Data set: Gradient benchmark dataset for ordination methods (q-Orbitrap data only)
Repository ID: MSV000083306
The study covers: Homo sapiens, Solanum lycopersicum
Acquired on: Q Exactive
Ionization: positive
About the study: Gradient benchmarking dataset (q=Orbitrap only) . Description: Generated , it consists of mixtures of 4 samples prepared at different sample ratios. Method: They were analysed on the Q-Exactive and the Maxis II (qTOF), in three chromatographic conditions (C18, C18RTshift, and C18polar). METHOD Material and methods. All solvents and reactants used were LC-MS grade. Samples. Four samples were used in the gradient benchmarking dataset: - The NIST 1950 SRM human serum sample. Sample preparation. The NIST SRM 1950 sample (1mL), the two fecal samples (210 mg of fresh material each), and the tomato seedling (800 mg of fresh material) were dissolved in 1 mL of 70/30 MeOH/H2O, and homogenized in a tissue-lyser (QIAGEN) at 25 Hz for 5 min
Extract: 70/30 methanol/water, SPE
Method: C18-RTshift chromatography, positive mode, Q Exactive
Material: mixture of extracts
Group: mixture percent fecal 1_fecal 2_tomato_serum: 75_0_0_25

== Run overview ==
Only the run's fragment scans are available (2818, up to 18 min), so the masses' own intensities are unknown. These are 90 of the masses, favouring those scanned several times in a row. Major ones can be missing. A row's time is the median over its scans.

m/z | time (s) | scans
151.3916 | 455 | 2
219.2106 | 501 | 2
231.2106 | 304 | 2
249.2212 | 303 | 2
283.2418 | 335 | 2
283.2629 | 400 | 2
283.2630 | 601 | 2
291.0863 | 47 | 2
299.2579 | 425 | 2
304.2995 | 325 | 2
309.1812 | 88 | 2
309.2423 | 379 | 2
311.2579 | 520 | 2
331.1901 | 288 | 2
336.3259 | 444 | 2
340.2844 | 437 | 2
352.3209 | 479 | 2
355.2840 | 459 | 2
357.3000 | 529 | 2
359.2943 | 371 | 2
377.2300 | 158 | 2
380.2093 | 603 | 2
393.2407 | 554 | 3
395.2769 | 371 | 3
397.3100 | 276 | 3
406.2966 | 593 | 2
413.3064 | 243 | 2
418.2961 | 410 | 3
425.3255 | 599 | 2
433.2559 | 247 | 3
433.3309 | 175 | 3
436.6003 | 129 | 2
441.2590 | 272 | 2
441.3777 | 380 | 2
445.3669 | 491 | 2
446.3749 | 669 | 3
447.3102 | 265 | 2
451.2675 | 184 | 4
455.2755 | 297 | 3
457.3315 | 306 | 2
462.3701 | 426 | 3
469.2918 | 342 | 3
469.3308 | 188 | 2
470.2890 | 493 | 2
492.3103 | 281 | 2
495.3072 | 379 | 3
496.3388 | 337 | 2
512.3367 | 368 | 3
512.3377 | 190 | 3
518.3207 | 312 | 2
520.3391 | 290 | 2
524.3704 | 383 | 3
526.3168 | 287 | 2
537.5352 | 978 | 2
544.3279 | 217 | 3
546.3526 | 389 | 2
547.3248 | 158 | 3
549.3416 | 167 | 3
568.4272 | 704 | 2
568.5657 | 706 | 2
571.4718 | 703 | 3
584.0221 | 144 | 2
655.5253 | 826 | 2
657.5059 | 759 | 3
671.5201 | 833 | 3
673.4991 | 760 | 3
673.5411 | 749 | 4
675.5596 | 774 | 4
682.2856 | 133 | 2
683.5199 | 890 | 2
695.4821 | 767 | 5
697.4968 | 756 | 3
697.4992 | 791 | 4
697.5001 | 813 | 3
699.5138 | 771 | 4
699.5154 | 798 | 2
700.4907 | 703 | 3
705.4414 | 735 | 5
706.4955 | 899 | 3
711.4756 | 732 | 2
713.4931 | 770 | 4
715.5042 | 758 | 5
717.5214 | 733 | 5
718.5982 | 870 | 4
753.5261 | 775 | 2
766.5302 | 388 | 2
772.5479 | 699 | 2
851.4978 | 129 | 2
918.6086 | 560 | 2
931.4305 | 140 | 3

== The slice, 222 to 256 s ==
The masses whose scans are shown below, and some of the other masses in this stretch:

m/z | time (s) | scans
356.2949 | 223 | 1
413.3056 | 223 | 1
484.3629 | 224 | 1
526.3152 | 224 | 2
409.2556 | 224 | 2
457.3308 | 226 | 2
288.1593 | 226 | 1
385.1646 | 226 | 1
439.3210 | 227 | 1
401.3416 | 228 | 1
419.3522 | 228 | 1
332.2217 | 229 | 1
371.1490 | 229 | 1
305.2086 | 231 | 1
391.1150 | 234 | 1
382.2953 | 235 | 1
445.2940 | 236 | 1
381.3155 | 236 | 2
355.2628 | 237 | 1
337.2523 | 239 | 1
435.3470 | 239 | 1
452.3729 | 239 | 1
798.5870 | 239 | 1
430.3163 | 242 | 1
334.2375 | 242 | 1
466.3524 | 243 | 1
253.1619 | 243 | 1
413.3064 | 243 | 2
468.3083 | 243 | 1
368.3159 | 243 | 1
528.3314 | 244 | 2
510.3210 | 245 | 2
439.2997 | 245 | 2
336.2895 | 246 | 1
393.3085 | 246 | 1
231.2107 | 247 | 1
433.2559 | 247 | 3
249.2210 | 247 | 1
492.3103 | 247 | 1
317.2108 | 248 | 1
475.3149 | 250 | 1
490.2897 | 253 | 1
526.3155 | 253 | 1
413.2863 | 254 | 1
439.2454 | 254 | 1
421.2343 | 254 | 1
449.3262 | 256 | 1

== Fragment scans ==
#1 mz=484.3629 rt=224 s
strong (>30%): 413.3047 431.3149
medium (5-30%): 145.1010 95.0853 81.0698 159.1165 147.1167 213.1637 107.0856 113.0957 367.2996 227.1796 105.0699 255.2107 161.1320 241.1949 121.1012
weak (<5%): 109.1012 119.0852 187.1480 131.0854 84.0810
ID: Ion C27H50NO6+, likely [M+NH4]+ of C27H46O6; structure open. Class: Steroids and steroid derivatives.
Assigned peaks: m/z 81.0698 C6H9+; m/z 95.0853 C7H11+; m/z 105.0699 C8H9+; m/z 107.0856 C8H11+; m/z 109.1012 C8H13+; m/z 113.0957 C7H13O+; m/z 119.0852 C9H11+; m/z 131.0854 C10H11+; m/z 145.1010 C11H13+; m/z 147.1167 C11H15+; m/z 159.1165 C12H15+; m/z 161.1320 C12H17+; m/z 187.1480 C14H19+; m/z 213.1637 C16H21+; m/z 227.1796 C17H23+; m/z 241.1949 C18H25+; m/z 255.2107 C19H27+; m/z 367.2996 C26H39O+; m/z 413.3047 C27H41O3+; m/z 431.3149 C27H43O4+
Ranked candidates for C27H46O6 [M+NH4]+: 0.16 CC(CCC(O)C(C)C(=O)O)C1CCC2C3C(O)CC4CC(O)CCC4(C)C3CC(O)C12C; 0.15 CC(CCCC(CO)C(=O)O)C1CCC2C3C(O)CC4CC(O)CCC4(C)C3CC(O)C12C; 0.09 CC(CC(O)CC(C)C1CCC2C3C(O)CC4CC(O)CCC4(C)C3CC(O)C12C)C(=O)O; 0.04 CC(CCCC(C)C1CCC2C3C(O)C(O)C4CC(O)CCC4(C)C3CC(O)C12C)C(=O)O; 0.03 CC(CCC(O)C(C)C1CCC2C3C(O)CC4CC(O)CCC4(C)C3CC(O)C12C)C(=O)O; 0.53 other

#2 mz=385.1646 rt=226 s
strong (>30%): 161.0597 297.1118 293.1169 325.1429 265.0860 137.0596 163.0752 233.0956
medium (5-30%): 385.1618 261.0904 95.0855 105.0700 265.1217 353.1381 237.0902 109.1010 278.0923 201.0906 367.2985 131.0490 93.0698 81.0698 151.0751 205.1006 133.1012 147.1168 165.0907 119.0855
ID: [M+H]+ of C22H24O6; a weak lead is COc1cc(-c2oc3c(OC)cc(CCCOC(C)=O)cc3c2C)ccc1O or something close to it.
Assigned peaks: m/z 81.0698 C6H9+; m/z 93.0698 C7H9+; m/z 95.0855 C7H11+; m/z 105.0700 C8H9+; m/z 109.1010 C8H13+; m/z 119.0855 C9H11+; m/z 131.0490 C9H7O+; m/z 137.0596 C8H9O2+; m/z 147.1168 C11H15+; m/z 151.0751 C9H11O2+; m/z 161.0597 C10H9O2+; m/z 163.0752 C10H11O2+; m/z 165.0907 C10H13O2+; m/z 201.0906 C13H13O2+; m/z 205.1006 C16H13+; m/z 233.0956 C17H13O+; m/z 237.0902 C16H13O2+; m/z 265.0860 C17H13O3+; m/z 265.1217 C18H17O2+; m/z 293.1169 C19H17O3+; m/z 297.1118 C18H17O4+; m/z 325.1429 C20H21O4+; m/z 353.1381 C21H21O5+; m/z 385.1618 C22H25O6+ precursor
Ranked candidates for C22H24O6 [M+H]+: 0.39 COc1cc(-c2oc3c(OC)cc(CCCOC(C)=O)cc3c2C)ccc1O; 0.61 other

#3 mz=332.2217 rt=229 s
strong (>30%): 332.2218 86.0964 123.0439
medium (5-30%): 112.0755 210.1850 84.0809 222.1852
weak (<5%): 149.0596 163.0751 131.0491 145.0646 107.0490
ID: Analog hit: Piperolein B | O=C(CCCCCCC=Cc1ccc2c(c1)OCO2)N1CCCCC1 | [M+H]+ | delta -12.0000 | -C. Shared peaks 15, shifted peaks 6. Formula C20H29NO3, [M+H]+. The link is tentative.
Assigned peaks: m/z 84.0809 C5H10N+; m/z 86.0964 C5H12N+; m/z 107.0490 C7H7O+; m/z 112.0755 C6H10NO+; m/z 123.0439 C7H7O2+; m/z 131.0491 C9H7O+; m/z 145.0646 C10H9O+; m/z 149.0596 C9H9O2+; m/z 163.0751 C10H11O2+; m/z 210.1850 C13H24NO+; m/z 222.1852 C14H24NO+; m/z 332.2218 C20H30NO3+ precursor

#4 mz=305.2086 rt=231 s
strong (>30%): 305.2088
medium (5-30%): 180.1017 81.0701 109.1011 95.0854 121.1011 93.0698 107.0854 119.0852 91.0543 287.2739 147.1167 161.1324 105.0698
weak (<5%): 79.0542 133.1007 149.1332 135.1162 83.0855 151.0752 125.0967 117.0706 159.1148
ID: Small ions: 109.1011 C8H13+, 107.0854 C8H11+, 105.0698 C8H9+, 95.0854 C7H11+, 93.0698 C7H9+, 91.0543 C7H7+, 83.0855 C6H11+, 81.0701 C6H9+, 79.0542 C6H7+. Often a marker: 91.0543 (benzyl or tropylium); isomers are possible.

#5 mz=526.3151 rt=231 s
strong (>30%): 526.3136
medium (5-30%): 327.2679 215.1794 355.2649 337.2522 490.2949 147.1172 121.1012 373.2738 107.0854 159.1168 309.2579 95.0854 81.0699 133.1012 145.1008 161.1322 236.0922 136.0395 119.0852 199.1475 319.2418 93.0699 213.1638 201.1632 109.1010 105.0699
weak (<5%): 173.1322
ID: Neutral losses: 2 H2O to 490.2949. Small ions: 173.1322 C13H17+, 161.1322 C12H17+, 159.1168 C12H15+, 147.1172 C11H15+, 145.1008 C11H13+, 119.0852 C9H11+, 109.1010 C8H13+, 107.0854 C8H11+, 105.0699 C8H9+, 95.0854 C7H11+, 93.0699 C7H9+, 81.0699 C6H9+.

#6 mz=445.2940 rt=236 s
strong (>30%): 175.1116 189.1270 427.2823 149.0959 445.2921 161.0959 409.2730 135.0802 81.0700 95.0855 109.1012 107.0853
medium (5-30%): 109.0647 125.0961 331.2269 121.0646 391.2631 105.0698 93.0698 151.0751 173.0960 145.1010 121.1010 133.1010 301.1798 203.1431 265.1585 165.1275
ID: Ion C27H41O5+, likely [M+H]+ of C27H40O5; structure open.
Assigned peaks: m/z 81.0700 C6H9+; m/z 93.0698 C7H9+; m/z 95.0855 C7H11+; m/z 105.0698 C8H9+; m/z 107.0853 C8H11+; m/z 109.0647 C7H9O+; m/z 109.1012 C8H13+; m/z 121.0646 C8H9O+; m/z 125.0961 C8H13O+; m/z 135.0802 C9H11O+; m/z 145.1010 C11H13+; m/z 149.0959 C10H13O+; m/z 151.0751 C9H11O2+; m/z 161.0959 C11H13O+; m/z 165.1275 C11H17O+; m/z 173.0960 C12H13O+; m/z 175.1116 C12H15O+; m/z 189.1270 C13H17O+; m/z 203.1431 C14H19O+; m/z 301.1798 C19H25O3+; m/z 331.2269 C21H31O3+; m/z 391.2631 C27H35O2+; m/z 409.2730 C27H37O3+; m/z 445.2921 C27H41O5+ precursor

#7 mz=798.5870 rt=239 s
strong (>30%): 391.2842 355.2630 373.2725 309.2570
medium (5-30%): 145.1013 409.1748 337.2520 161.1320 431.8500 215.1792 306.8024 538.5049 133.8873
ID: [2M+NH4]+ of C24H38O4; best candidate, uncertain: 12-Ketolithocholic acid, CC(CCC(=O)O)C1CCC2C3CCC4CC(O)CCC4(C)C3CC(=O)C12C. Another ion of the same compound would help confirm this.
Assigned peaks: m/z 145.1013 C11H13+; m/z 161.1320 C12H17+; m/z 215.1792 C16H23+; m/z 309.2570 C23H33+; m/z 337.2520 C24H33O+; m/z 355.2630 C24H35O2+; m/z 373.2725 C24H37O3+; m/z 391.2842 C24H39O4+

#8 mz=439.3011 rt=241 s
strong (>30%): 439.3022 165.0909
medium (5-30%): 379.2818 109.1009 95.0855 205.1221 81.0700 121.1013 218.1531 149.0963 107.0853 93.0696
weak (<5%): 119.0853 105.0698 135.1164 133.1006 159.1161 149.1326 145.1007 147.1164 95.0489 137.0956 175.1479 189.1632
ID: Small ions: 159.1161 C12H15+, 149.1326 C11H17+, 149.0963 C10H13O+, 145.1007 C11H13+, 119.0853 C9H11+, 109.1009 C8H13+, 107.0853 C8H11+, 105.0698 C8H9+, 95.0855 C7H11+, 93.0696 C7H9+, 81.0700 C6H9+. Ranked ion formulas (unconfirmed): C20H43N2O8+, score 0.18.

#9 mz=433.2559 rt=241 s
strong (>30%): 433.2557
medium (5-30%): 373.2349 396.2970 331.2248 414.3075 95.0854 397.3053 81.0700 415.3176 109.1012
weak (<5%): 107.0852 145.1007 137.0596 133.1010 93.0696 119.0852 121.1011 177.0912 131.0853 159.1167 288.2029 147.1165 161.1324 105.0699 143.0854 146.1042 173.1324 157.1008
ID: Ion formula probably C23H38NaO6+.
Assigned peaks: m/z 81.0700 C6H9+; m/z 93.0696 C7H9+; m/z 95.0854 C7H11+; m/z 105.0699 C8H9+; m/z 107.0852 C8H11+; m/z 109.1012 C8H13+; m/z 119.0852 C9H11+; m/z 131.0853 C10H11+; m/z 137.0596 C8H9O2+; m/z 143.0854 C11H11+; m/z 145.1007 C11H13+; m/z 147.1165 C11H15+; m/z 157.1008 C12H13+; m/z 159.1167 C12H15+; m/z 161.1324 C12H17+; m/z 173.1324 C13H17+; m/z 177.0912 C11H13O2+; m/z 331.2248 C19H32NaO3+; m/z 373.2349 C21H34NaO4+; m/z 433.2557 C23H38NaO6+ precursor

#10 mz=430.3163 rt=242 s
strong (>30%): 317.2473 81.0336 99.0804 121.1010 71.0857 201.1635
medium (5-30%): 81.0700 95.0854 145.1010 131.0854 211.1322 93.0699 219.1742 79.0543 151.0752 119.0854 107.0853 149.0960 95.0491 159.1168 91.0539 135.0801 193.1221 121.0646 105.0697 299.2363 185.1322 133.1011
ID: Ion C23H44NO6+, likely [M+NH4]+ of C23H40O6; structure open.
Assigned peaks: m/z 71.0857 C5H11+; m/z 79.0543 C6H7+; m/z 81.0336 C5H5O+; m/z 81.0700 C6H9+; m/z 91.0539 C7H7+; m/z 93.0699 C7H9+; m/z 95.0491 C6H7O+; m/z 95.0854 C7H11+; m/z 99.0804 C6H11O+; m/z 105.0697 C8H9+; m/z 107.0853 C8H11+; m/z 119.0854 C9H11+; m/z 121.0646 C8H9O+; m/z 131.0854 C10H11+; m/z 135.0801 C9H11O+; m/z 145.1010 C11H13+; m/z 149.0960 C10H13O+; m/z 151.0752 C9H11O2+; m/z 159.1168 C12H15+; m/z 185.1322 C14H17+; m/z 193.1221 C12H17O2+; m/z 201.1635 C15H21+; m/z 211.1322 C12H19O3+; m/z 219.1742 C15H23O+; m/z 299.2363 C21H31O+; m/z 317.2473 C21H33O2+

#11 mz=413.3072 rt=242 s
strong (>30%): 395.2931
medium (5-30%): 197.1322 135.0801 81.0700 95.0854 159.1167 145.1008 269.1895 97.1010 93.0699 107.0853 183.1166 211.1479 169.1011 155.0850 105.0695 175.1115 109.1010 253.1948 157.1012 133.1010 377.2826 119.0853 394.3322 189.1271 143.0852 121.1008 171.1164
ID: Small ions: 171.1164 C13H15+, 169.1011 C13H13+, 159.1167 C12H15+, 157.1012 C12H13+, 155.0850 C12H11+, 145.1008 C11H13+, 143.0852 C11H11+, 135.0801 C9H11O+, 119.0853 C9H11+, 109.1010 C8H13+, 107.0853 C8H11+, 105.0695 C8H9+, 97.1010 C7H13+, 95.0854 C7H11+, 93.0699 C7H9+, 81.0700 C6H9+.

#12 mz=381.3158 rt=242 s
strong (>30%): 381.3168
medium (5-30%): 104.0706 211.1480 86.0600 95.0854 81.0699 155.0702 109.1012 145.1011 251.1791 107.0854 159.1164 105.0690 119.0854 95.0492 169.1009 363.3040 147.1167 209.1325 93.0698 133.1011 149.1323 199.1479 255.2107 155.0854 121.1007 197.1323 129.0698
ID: Ion formula probably C27H41O+.
Assigned peaks: m/z 81.0699 C6H9+; m/z 93.0698 C7H9+; m/z 95.0492 C6H7O+; m/z 95.0854 C7H11+; m/z 105.0690 C8H9+; m/z 107.0854 C8H11+; m/z 109.1012 C8H13+; m/z 119.0854 C9H11+; m/z 129.0698 C10H9+; m/z 145.1011 C11H13+; m/z 147.1167 C11H15+; m/z 149.1323 C11H17+; m/z 155.0854 C12H11+; m/z 159.1164 C12H15+; m/z 169.1009 C13H13+; m/z 197.1323 C15H17+; m/z 199.1479 C15H19+; m/z 209.1325 C16H17+; m/z 211.1480 C16H19+; m/z 251.1791 C19H23+; m/z 255.2107 C19H27+; m/z 363.3040 C27H39+; m/z 381.3168 C27H41O+ precursor
Ranked candidates: 0.12 Calcitriol, C=C1C(=CC=C2CCCC3(C)C2CCC3C(C)CCCC(C)(C)O)CC(O)CC1O as [M+H-2H2O]+; 0.06 Secalciferol, C=C1CCC(O)CC1=CC=C1CCCC2(C)C1CCC2C(C)CCC(O)C(C)(C)O as [M+H-2H2O]+; 0.04 Tacalcitol, C=C1C(=CC=C2CCCC3(C)C2CCC3C(C)CCC(O)C(C)C)CC(O)CC1O as [M+H-2H2O]+; 0.04 CC(C)C(=O)C=CC(C)C1CCC2C3CC=C4CC(O)CCC4(C)C3CCC12C as [M+H-H2O]+; 0.74 other

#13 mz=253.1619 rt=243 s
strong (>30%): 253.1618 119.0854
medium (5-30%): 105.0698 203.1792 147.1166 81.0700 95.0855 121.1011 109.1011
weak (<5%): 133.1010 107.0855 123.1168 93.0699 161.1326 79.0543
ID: Ranked ion formulas (unconfirmed): C15H25OS+, score 0.69. If C15H25OS+: assigned ions: 203.1792 C15H23+, 161.1326 C12H17+, 147.1166 C11H15+, 119.0854 C9H11+, 109.1011 C8H13+, 107.0855 C8H11+, 105.0698 C8H9+, 95.0855 C7H11+, 93.0699 C7H9+, 81.0700 C6H9+, 79.0543 C6H7+.

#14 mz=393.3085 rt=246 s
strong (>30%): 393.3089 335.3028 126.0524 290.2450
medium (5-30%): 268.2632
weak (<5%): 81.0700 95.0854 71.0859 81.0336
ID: [M+Na]+ of C21H42N2O3; a weak lead is Myristamidopropyl betaine, CCCCCCCCCCCCCC(=O)NCCC[N+](C)(C)CC(=O)[O-] or something close to it. Class: Carboxylic acids and derivatives.
Assigned peaks: m/z 71.0859 C5H11+; m/z 81.0336 C5H5O+; m/z 81.0700 C6H9+; m/z 95.0854 C7H11+; m/z 126.0524 C4H9NNaO2+; m/z 268.2632 C17H34NO+; m/z 290.2450 C17H33NNaO+; m/z 335.3028 C19H40N2NaO+; m/z 393.3089 C21H42N2NaO3+ precursor

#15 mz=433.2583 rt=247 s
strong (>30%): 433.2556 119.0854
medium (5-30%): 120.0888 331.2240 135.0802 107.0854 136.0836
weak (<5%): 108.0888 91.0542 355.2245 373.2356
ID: Small ions: 135.0802 C9H11O+, 119.0854 C9H11+, 107.0854 C8H11+, 91.0542 C7H7+.

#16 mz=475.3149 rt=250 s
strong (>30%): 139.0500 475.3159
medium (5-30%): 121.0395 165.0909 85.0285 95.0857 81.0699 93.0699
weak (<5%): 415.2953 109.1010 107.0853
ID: Small ions: 139.0500 C6H7N2O2+, 95.0857 C7H11+, 93.0699 C7H9+, 85.0285 C4H5O2+, 81.0699 C6H9+. Ranked ion formulas (unconfirmed): C27H43N2O5+, score 0.12.

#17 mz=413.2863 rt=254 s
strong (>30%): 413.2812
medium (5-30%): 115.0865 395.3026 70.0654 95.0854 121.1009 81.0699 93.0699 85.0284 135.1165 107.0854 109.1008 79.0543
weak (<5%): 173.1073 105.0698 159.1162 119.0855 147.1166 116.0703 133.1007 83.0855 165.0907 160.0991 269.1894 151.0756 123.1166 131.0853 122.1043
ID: Small ions: 173.1073 C11H13N2+, 159.1162 C12H15+, 151.0756 C9H11O2+, 147.1166 C11H15+, 131.0853 C10H11+, 119.0855 C9H11+, 116.0703 C5H10NO2+, 115.0865 C5H11N2O+, 109.1008 C8H13+, 107.0854 C8H11+, 105.0698 C8H9+, 95.0854 C7H11+, 93.0699 C7H9+, 85.0284 C4H5O2+, 83.0855 C6H11+, 81.0699 C6H9+, 79.0543 C6H7+, 70.0654 C4H8N+. Often a marker: 70.0654 (proline immonium); isomers are possible.

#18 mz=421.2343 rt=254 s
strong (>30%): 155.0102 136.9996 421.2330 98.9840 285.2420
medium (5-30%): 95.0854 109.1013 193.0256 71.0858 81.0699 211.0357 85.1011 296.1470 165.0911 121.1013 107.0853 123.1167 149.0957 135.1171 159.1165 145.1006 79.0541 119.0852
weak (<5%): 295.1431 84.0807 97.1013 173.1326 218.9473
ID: Likely the lipid LPG 14:0 (C20H41O9P, [M+H-2H2O]+).
Assigned peaks: m/z 71.0858 C5H11+; m/z 79.0541 C6H7+; m/z 81.0699 C6H9+; m/z 85.1011 C6H13+; m/z 95.0854 C7H11+; m/z 97.1013 C7H13+; m/z 98.9840 H4O4P+; m/z 107.0853 C8H11+; m/z 109.1013 C8H13+; m/z 119.0852 C9H11+; m/z 136.9996 C3H6O4P+; m/z 145.1006 C11H13+; m/z 149.0957 C10H13O+; m/z 155.0102 C3H8O5P+; m/z 159.1165 C12H15+; m/z 165.0911 C10H13O2+; m/z 173.1326 C13H17+; m/z 193.0256 C6H10O5P+; m/z 211.0357 C6H12O6P+; m/z 285.2420 C17H33O3+; m/z 421.2330 C20H38O7P+ precursor

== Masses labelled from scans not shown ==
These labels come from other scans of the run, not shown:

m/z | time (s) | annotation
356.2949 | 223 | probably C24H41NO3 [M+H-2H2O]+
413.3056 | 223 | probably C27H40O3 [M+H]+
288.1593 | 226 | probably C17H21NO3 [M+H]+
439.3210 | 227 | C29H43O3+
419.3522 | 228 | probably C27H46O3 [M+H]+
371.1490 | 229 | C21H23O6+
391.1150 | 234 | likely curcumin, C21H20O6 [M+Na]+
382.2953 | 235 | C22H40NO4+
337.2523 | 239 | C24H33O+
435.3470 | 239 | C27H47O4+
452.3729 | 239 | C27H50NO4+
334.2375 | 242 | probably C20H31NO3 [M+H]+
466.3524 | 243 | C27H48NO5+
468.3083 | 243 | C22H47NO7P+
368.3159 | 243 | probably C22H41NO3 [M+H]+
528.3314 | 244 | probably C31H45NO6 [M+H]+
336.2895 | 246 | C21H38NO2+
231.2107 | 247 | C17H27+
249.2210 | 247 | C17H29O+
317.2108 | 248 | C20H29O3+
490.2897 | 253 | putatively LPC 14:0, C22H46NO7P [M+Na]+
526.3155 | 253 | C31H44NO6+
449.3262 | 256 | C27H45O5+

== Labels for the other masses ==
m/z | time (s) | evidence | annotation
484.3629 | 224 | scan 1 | probably C27H46O6 [M+NH4]+
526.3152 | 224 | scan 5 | unassigned
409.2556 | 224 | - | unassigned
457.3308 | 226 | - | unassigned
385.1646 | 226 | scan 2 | tentatively COc1cc(-c2oc3c(OC)cc(CCCOC(C)=O)cc3c2C)ccc1O or an isomer, C22H24O6 [M+H]+
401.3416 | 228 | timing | probably [M+H-H2O]+ of the molecule that gives 419.3522 (C27H46O3)
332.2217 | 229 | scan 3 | probably C20H29NO3 [M+H]+
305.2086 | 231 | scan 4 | unassigned
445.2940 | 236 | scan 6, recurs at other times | probably C27H40O5 [M+H]+ (perhaps background, or a peak's tail)
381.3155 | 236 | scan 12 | tentatively C27H41O+
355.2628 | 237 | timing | probably [M+H-2H2O]+ of the molecule that gives 798.5870 (tentatively 12-Ketolithocholic acid)
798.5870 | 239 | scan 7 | tentatively 12-Ketolithocholic acid, C24H38O4 [2M+NH4]+
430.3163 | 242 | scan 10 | probably C23H40O6 [M+NH4]+
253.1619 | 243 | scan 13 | unassigned
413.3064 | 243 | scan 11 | unassigned
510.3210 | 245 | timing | probably [M+H-H2O]+ of the molecule that gives 528.3314 (C31H45NO6)
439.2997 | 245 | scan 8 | unassigned
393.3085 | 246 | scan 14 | tentatively Myristamidopropyl betaine or an isomer, C21H42N2O3 [M+Na]+, usually a lab contaminant
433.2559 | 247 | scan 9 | tentatively C23H38NaO6+
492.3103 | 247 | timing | probably [M+H-2H2O]+ of the molecule that gives 528.3314 (C31H45NO6)
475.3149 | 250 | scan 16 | unassigned
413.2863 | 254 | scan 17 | unassigned
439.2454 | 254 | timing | probably [M+H-H2O]+ of the molecule that gives 421.2343 (likely LPG 14:0)
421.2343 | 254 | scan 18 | likely LPG 14:0, C20H41O9P [M+H-2H2O]+

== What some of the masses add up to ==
- At 228 s, 2 masses probably come from one molecule, C27H46O3: 419.3522 [M+H]+ and 401.3416 [M+H-H2O]+.
- At 239 s, 2 masses probably come from one molecule, tentatively 12-Ketolithocholic acid (C24H38O4): 798.5870 [2M+NH4]+ and 355.2628 [M+H-2H2O]+.
- At 244 s, 3 masses probably come from one molecule, C31H45NO6: 528.3314 [M+H]+, 510.3210 [M+H-H2O]+ and 492.3103 [M+H-2H2O]+.
- At 254 s, 2 masses probably come from one molecule, likely LPG 14:0 (C20H41O9P): 421.2343 [M+H-2H2O]+ and 439.2454 [M+H-H2O]+.